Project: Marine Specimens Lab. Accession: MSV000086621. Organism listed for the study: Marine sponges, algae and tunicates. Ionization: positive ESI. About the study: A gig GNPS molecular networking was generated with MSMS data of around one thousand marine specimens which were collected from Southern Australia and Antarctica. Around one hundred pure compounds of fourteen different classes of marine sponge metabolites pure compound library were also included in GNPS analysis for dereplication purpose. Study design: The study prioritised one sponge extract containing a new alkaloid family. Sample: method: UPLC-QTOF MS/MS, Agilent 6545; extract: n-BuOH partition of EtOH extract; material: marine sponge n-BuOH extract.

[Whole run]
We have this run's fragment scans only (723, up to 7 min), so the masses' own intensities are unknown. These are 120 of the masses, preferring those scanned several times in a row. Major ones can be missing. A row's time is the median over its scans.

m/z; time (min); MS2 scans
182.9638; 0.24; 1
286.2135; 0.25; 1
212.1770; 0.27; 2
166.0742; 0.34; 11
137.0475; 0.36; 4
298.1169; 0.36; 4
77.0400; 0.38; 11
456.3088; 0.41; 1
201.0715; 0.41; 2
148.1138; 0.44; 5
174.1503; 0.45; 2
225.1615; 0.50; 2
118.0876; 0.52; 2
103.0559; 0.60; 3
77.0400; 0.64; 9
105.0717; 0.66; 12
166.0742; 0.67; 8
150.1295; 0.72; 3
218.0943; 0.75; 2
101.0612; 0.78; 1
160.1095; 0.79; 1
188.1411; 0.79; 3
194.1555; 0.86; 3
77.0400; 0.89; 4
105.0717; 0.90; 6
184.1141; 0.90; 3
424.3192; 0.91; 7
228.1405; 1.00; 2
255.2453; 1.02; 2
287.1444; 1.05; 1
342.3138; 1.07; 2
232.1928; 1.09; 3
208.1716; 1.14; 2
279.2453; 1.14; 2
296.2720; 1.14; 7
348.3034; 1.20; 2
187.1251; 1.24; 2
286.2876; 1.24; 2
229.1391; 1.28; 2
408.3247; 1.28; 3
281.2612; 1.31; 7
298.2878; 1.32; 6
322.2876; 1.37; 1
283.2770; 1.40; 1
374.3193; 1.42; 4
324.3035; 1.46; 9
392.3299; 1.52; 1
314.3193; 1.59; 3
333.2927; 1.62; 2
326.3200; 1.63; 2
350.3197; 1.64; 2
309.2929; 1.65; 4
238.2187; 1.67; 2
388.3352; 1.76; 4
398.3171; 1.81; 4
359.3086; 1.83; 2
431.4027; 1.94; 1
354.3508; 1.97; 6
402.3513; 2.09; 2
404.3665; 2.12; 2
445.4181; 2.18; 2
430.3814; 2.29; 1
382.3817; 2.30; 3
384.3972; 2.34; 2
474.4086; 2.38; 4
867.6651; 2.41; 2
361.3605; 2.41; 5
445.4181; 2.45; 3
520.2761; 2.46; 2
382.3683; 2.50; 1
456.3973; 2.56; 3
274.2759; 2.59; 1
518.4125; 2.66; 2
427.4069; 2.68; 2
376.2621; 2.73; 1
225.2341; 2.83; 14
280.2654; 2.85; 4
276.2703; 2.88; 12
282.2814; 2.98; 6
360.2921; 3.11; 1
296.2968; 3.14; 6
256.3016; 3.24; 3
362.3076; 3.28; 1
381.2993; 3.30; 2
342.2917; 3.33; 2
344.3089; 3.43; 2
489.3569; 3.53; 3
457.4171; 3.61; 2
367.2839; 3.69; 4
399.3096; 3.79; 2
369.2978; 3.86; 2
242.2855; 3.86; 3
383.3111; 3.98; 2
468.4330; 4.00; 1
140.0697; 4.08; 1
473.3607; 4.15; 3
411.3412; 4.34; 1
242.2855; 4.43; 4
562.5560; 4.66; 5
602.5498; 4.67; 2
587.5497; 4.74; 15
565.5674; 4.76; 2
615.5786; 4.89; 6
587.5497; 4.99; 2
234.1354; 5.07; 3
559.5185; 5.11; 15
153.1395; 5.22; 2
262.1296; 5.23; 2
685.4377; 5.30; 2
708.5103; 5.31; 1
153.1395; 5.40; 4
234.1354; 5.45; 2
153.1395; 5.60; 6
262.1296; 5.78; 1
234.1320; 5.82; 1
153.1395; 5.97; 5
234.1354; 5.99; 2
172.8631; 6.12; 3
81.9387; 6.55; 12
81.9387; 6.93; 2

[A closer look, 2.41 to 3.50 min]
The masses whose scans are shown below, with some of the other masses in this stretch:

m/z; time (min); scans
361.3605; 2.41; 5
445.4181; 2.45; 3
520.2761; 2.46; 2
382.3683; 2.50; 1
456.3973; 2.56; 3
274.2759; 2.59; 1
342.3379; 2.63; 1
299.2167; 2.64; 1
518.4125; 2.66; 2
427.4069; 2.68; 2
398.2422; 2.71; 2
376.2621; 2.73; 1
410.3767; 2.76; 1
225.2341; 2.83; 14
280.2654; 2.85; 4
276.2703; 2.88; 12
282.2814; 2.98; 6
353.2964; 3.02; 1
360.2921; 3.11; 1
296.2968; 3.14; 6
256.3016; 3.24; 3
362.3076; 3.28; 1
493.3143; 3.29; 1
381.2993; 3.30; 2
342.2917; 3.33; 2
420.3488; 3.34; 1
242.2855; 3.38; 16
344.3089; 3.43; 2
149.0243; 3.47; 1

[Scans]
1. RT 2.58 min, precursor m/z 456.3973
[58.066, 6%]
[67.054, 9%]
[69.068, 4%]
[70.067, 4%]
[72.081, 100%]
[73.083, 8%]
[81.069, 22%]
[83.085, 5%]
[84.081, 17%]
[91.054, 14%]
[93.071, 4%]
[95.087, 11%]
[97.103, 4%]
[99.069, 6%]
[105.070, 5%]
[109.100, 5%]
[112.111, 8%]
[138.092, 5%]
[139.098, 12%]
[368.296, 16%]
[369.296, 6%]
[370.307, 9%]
Fragments with one fitting formula: 138.092 C8H12NO+, 112.111 C7H14N+, 95.087 C7H11+, 84.081 C5H10N+, 83.085 C6H11+, 72.081 C4H10N+, 58.066 C3H8N+. Possible markers: 84.081 (lysine or pipecolate immonium).

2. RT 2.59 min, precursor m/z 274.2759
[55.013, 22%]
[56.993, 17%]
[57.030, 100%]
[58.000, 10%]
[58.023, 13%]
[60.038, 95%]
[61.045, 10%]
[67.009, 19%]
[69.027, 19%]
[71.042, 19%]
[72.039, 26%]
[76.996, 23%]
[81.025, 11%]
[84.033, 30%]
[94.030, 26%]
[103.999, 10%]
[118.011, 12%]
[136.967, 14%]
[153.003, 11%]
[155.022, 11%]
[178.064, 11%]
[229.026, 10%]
Ion formula probably C16H36NO2+. This scan alone may not settle the call. Some main peaks are unassigned, so the spectrum may be mixed.

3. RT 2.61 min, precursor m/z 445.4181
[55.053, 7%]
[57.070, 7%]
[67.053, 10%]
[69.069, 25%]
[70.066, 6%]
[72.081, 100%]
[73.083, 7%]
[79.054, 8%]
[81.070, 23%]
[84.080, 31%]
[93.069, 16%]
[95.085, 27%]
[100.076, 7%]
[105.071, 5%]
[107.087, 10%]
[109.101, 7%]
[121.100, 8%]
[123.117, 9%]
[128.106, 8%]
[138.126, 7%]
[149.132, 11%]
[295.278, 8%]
Fragments with one fitting formula: 149.132 C11H17+, 109.101 C8H13+, 84.080 C5H10N+, 81.070 C6H9+, 79.054 C6H7+, 72.081 C4H10N+, 70.066 C4H8N+, 69.069 C5H9+, 57.070 C4H9+, 55.053 C4H7+. Possible markers: 84.080 (lysine or pipecolate immonium).

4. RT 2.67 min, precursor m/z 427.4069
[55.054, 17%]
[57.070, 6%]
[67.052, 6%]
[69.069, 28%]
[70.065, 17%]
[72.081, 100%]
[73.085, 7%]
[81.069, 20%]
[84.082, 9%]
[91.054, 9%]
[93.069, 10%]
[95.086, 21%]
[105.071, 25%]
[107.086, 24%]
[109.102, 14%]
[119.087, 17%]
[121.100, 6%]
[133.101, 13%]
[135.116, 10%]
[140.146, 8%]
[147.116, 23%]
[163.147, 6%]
Fragments with one fitting formula: 109.102 C8H13+, 107.086 C8H11+, 105.071 C8H9+, 95.086 C7H11+, 91.054 C7H7+, 84.082 C5H10N+, 72.081 C4H10N+, 70.065 C4H8N+, 69.069 C5H9+, 57.070 C4H9+, 55.054 C4H7+. Possible markers: 70.065 (proline immonium). Tentative formulas, best first: C29H51N2+, score 0.09.

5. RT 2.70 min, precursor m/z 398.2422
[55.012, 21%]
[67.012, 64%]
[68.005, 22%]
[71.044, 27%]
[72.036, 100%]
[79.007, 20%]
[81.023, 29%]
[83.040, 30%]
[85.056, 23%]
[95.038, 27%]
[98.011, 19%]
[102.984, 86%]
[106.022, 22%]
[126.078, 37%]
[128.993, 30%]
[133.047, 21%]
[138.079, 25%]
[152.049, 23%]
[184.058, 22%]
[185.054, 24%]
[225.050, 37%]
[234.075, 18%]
Ion formula probably C21H33N3NaO3+. Another ion of the same compound would help confirm this.

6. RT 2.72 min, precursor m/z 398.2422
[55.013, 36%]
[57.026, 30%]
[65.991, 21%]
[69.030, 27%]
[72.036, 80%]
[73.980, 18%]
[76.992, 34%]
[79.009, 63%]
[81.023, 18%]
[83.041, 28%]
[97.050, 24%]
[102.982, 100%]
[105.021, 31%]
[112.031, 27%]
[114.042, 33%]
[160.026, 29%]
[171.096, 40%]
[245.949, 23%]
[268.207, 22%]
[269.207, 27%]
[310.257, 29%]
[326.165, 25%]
Ion formula probably C21H33N3NaO3+. Another ion of the same compound would help confirm this. Some main peaks are unassigned, so the spectrum may be mixed.

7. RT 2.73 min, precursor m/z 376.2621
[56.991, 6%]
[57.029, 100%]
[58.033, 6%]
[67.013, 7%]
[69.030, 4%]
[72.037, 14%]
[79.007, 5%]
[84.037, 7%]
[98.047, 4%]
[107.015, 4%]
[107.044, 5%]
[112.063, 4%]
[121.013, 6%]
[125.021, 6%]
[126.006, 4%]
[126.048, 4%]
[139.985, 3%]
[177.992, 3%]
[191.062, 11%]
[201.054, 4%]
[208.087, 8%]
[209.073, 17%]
Ion formula probably C21H34N3O3+. This scan alone may not settle the call. Some main peaks are unassigned, so the spectrum may be mixed.

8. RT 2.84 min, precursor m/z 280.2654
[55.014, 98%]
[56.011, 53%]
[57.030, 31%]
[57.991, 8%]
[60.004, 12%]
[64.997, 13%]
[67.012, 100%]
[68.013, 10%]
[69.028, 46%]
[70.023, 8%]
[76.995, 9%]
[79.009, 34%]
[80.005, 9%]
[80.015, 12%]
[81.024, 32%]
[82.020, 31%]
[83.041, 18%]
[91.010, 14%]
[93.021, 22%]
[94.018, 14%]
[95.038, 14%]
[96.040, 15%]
Ion formula probably C18H34NO+. This scan alone may not settle the call. Some main peaks are unassigned, so the spectrum may be mixed.

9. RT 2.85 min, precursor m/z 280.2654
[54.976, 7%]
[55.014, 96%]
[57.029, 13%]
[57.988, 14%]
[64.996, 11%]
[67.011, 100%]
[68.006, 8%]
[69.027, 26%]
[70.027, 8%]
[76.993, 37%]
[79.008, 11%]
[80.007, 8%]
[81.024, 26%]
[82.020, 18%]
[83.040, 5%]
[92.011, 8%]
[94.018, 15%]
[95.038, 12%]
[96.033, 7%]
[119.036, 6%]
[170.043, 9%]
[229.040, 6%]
Ion formula probably C18H34NO+. This scan alone may not settle the call. Some main peaks are unassigned, so the spectrum may be mixed.

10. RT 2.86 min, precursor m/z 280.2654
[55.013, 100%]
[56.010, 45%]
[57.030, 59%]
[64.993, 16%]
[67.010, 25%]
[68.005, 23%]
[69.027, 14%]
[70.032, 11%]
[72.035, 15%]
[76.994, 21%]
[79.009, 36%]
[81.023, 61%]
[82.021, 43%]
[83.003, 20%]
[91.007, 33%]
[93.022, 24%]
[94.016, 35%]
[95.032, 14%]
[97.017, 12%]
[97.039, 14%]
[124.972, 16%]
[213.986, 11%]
Ion formula probably C18H34NO+. This scan alone may not settle the call. Some main peaks are unassigned, so the spectrum may be mixed.

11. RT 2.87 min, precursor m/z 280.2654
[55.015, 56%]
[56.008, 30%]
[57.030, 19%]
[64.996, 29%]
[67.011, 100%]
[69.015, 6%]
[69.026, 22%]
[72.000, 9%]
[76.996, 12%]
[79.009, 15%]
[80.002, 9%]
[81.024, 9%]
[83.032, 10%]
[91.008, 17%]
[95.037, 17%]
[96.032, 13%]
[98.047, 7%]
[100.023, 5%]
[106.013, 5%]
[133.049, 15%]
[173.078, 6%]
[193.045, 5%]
Ion formula probably C18H34NO+. This scan alone may not settle the call. Some main peaks are unassigned, so the spectrum may be mixed.

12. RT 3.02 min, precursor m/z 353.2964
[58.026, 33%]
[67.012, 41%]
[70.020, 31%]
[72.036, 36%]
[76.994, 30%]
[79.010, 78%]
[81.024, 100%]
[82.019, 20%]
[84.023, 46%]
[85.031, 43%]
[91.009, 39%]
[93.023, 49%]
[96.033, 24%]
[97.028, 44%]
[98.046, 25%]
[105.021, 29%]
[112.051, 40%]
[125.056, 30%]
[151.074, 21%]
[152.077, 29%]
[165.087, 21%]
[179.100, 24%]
Not annotated.

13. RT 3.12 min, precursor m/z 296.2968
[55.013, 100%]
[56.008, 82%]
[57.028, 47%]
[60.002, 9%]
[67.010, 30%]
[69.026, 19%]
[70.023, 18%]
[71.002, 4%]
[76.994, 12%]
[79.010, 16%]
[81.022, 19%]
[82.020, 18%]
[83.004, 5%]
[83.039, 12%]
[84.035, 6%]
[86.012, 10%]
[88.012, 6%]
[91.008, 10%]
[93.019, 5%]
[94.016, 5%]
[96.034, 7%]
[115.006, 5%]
Ion formula probably C19H38NO+. This scan alone may not settle the call. Some main peaks are unassigned, so the spectrum may be mixed.

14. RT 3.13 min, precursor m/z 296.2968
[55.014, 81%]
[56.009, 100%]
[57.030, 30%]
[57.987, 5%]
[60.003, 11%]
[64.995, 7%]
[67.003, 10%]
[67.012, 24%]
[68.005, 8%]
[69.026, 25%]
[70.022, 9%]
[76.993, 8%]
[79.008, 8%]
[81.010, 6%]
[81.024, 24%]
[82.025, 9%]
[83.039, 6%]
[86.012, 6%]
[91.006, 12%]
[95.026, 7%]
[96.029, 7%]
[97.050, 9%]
Ion formula probably C19H38NO+. This scan alone may not settle the call. Some main peaks are unassigned, so the spectrum may be mixed.

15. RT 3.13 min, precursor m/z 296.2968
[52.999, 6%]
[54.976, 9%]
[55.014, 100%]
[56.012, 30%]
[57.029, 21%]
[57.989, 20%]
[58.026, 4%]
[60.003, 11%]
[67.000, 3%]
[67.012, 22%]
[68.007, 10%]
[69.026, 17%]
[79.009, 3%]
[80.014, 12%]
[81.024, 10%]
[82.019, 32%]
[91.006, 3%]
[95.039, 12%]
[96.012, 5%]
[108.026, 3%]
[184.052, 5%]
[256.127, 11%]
Ion formula C19H38NO+; adduct and structure open. This scan alone may not settle the call. Some main peaks are unassigned, so the spectrum may be mixed.

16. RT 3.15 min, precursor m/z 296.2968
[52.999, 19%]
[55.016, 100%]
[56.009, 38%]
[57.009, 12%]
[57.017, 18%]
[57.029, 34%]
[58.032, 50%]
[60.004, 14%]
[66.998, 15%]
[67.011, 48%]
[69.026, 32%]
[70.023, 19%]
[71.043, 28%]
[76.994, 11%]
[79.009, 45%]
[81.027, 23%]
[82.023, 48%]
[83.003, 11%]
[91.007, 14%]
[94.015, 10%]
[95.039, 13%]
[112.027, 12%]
Ion formula C19H38NO+; adduct and structure open. This scan alone may not settle the call. Some main peaks are unassigned, so the spectrum may be mixed.

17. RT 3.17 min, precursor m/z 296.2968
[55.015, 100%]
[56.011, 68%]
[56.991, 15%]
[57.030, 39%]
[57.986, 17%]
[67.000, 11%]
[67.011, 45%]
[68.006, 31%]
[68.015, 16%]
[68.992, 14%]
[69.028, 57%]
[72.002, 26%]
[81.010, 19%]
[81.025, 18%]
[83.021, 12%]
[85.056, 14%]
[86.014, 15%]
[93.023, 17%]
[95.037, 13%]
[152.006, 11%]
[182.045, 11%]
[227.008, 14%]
Ion formula probably C19H38NO+. This scan alone may not settle the call. Some main peaks are unassigned, so the spectrum may be mixed.

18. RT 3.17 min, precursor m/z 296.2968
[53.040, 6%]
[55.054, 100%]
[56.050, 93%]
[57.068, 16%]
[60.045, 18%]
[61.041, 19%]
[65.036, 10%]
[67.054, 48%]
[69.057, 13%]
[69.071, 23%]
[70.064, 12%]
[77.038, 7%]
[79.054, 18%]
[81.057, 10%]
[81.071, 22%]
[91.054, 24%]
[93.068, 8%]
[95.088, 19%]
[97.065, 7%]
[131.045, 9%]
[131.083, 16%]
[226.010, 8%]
Ion C19H38NO+, likely [M+H]+ of C19H37NO; structure open. This scan alone may not settle the call. Confidence 0.83.
Peak formulas, by exact mass: 97.065 = C6H9O+; 91.054 = C7H7+; 81.071 = C6H9+; 79.054 = C6H7+; 77.038 = C6H5+; 70.064 = C4H8N+; 69.071 = C5H9+; 67.054 = C5H7+; 60.045 = C2H6NO+; 56.050 = C3H6N+; 55.054 = C4H7+

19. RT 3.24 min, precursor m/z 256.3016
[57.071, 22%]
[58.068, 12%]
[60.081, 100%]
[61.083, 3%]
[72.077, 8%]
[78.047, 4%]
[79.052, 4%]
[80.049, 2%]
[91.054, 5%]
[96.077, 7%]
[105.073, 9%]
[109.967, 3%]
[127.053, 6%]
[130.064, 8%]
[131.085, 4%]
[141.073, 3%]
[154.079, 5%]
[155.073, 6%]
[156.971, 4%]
Likely Trimethyltetradecylammonium, CCCCCCCCCCCCCC[N+](C)(C)C or a close isomer (C17H38N, [M]+). Confidence 0.89. Class: Organonitrogen compounds.
Peak formulas, by exact mass: 60.081 = C3H10N+; 57.071 = C4H9+

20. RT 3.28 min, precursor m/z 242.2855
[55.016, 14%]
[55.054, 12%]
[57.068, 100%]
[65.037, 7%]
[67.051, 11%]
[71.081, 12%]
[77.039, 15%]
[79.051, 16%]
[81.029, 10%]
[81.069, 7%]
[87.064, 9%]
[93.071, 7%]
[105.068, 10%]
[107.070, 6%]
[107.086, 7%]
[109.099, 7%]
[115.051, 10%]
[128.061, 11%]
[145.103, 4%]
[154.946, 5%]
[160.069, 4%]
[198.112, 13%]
Ion formula C16H36N+; adduct and structure open. This scan alone may not settle the call.

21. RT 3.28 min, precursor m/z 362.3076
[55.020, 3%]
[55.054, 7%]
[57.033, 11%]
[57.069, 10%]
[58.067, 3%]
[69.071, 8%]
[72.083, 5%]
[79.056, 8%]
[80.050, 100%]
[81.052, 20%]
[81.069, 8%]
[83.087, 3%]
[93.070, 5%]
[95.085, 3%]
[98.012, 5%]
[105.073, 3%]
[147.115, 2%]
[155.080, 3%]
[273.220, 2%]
Fragments with one fitting formula: 80.050 C5H6N+, 79.056 C6H7+, 69.071 C5H9+, 57.069 C4H9+, 57.033 C3H5O+, 55.054 C4H7+.

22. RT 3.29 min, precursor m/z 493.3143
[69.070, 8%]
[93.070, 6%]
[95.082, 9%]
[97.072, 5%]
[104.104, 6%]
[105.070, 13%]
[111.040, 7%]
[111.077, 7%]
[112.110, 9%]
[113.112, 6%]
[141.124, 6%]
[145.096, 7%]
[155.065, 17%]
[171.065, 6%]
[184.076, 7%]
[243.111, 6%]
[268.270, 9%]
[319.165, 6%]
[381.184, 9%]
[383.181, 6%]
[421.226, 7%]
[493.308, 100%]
Fragments with one fitting formula: 93.070 C7H9+, 69.070 C5H9+.

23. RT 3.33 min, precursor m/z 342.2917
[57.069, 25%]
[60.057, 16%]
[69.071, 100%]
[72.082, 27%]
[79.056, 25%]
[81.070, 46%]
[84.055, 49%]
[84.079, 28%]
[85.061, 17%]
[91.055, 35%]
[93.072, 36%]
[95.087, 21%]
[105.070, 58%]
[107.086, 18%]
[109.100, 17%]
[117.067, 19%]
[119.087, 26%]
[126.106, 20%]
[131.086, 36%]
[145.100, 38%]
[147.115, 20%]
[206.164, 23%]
Fragments with one fitting formula: 131.086 C10H11+, 107.086 C8H11+, 105.070 C8H9+, 95.087 C7H11+, 91.055 C7H7+, 84.079 C5H10N+, 84.055 C3H6N3+, 81.070 C6H9+, 72.082 C4H10N+, 69.071 C5H9+, 57.069 C4H9+. Possible markers: 91.055 (benzyl or tropylium), 84.079 (lysine or pipecolate immonium).

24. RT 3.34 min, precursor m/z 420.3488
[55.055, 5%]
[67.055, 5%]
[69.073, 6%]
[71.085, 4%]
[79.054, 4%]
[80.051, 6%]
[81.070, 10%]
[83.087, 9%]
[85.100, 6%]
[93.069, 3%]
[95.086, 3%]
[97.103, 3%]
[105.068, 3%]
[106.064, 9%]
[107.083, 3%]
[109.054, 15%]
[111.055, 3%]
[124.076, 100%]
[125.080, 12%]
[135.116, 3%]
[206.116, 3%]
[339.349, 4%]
Fragments with one fitting formula: 85.100 C6H13+, 81.070 C6H9+, 80.051 C5H6N+. Tentative formulas, best first: C26H46NO3+, score 0.18.

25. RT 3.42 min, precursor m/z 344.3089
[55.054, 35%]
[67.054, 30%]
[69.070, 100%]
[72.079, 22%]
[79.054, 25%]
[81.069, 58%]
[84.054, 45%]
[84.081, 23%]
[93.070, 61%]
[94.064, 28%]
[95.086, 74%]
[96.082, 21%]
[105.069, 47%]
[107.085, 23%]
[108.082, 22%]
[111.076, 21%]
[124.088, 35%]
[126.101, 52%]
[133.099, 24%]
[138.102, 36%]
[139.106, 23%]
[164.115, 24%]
Fragments with one fitting formula: 95.086 C7H11+, 93.070 C7H9+, 84.081 C5H10N+, 84.054 C3H6N3+, 72.079 C4H10N+, 69.070 C5H9+, 67.054 C5H7+, 55.054 C4H7+. Possible markers: 84.081 (lysine or pipecolate immonium).

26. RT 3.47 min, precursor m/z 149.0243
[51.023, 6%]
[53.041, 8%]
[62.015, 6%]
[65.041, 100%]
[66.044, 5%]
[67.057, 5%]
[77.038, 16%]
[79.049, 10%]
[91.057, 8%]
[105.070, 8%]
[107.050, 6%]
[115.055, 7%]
Ion formula C8H5O3+; adduct and structure open. This scan alone may not settle the call. Some main peaks are unassigned, so the spectrum may be mixed.

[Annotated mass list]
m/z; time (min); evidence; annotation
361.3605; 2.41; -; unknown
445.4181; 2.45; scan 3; unknown
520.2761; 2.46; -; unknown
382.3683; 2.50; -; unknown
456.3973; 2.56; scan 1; unknown
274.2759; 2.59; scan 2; tentatively C16H36NO2+ (the spectrum may be mixed)
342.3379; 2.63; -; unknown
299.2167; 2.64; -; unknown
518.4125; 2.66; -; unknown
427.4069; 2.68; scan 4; unknown
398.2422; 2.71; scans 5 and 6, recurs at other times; tentatively C21H33N3NaO3+ (perhaps background, or a peak's tail)
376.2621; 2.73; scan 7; tentatively C21H34N3O3+ (the spectrum may be mixed)
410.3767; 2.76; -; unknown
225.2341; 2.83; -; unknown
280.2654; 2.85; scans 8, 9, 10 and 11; tentatively C18H34NO+ (the spectrum may be mixed)
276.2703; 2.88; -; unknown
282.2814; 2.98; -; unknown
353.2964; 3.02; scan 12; unknown
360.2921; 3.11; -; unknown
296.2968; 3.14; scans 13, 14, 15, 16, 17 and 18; probably C19H37NO [M+H]+
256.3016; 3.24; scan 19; likely Trimethyltetradecylammonium or an isomer, C17H38N [M]+, usually a lab contaminant
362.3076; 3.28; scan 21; unknown
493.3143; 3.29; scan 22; unknown
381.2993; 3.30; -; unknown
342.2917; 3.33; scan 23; unknown
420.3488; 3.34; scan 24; unknown
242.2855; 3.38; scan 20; probably C16H36N+
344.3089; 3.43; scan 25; unknown
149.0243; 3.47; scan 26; probably C8H5O3+ (the spectrum may be mixed)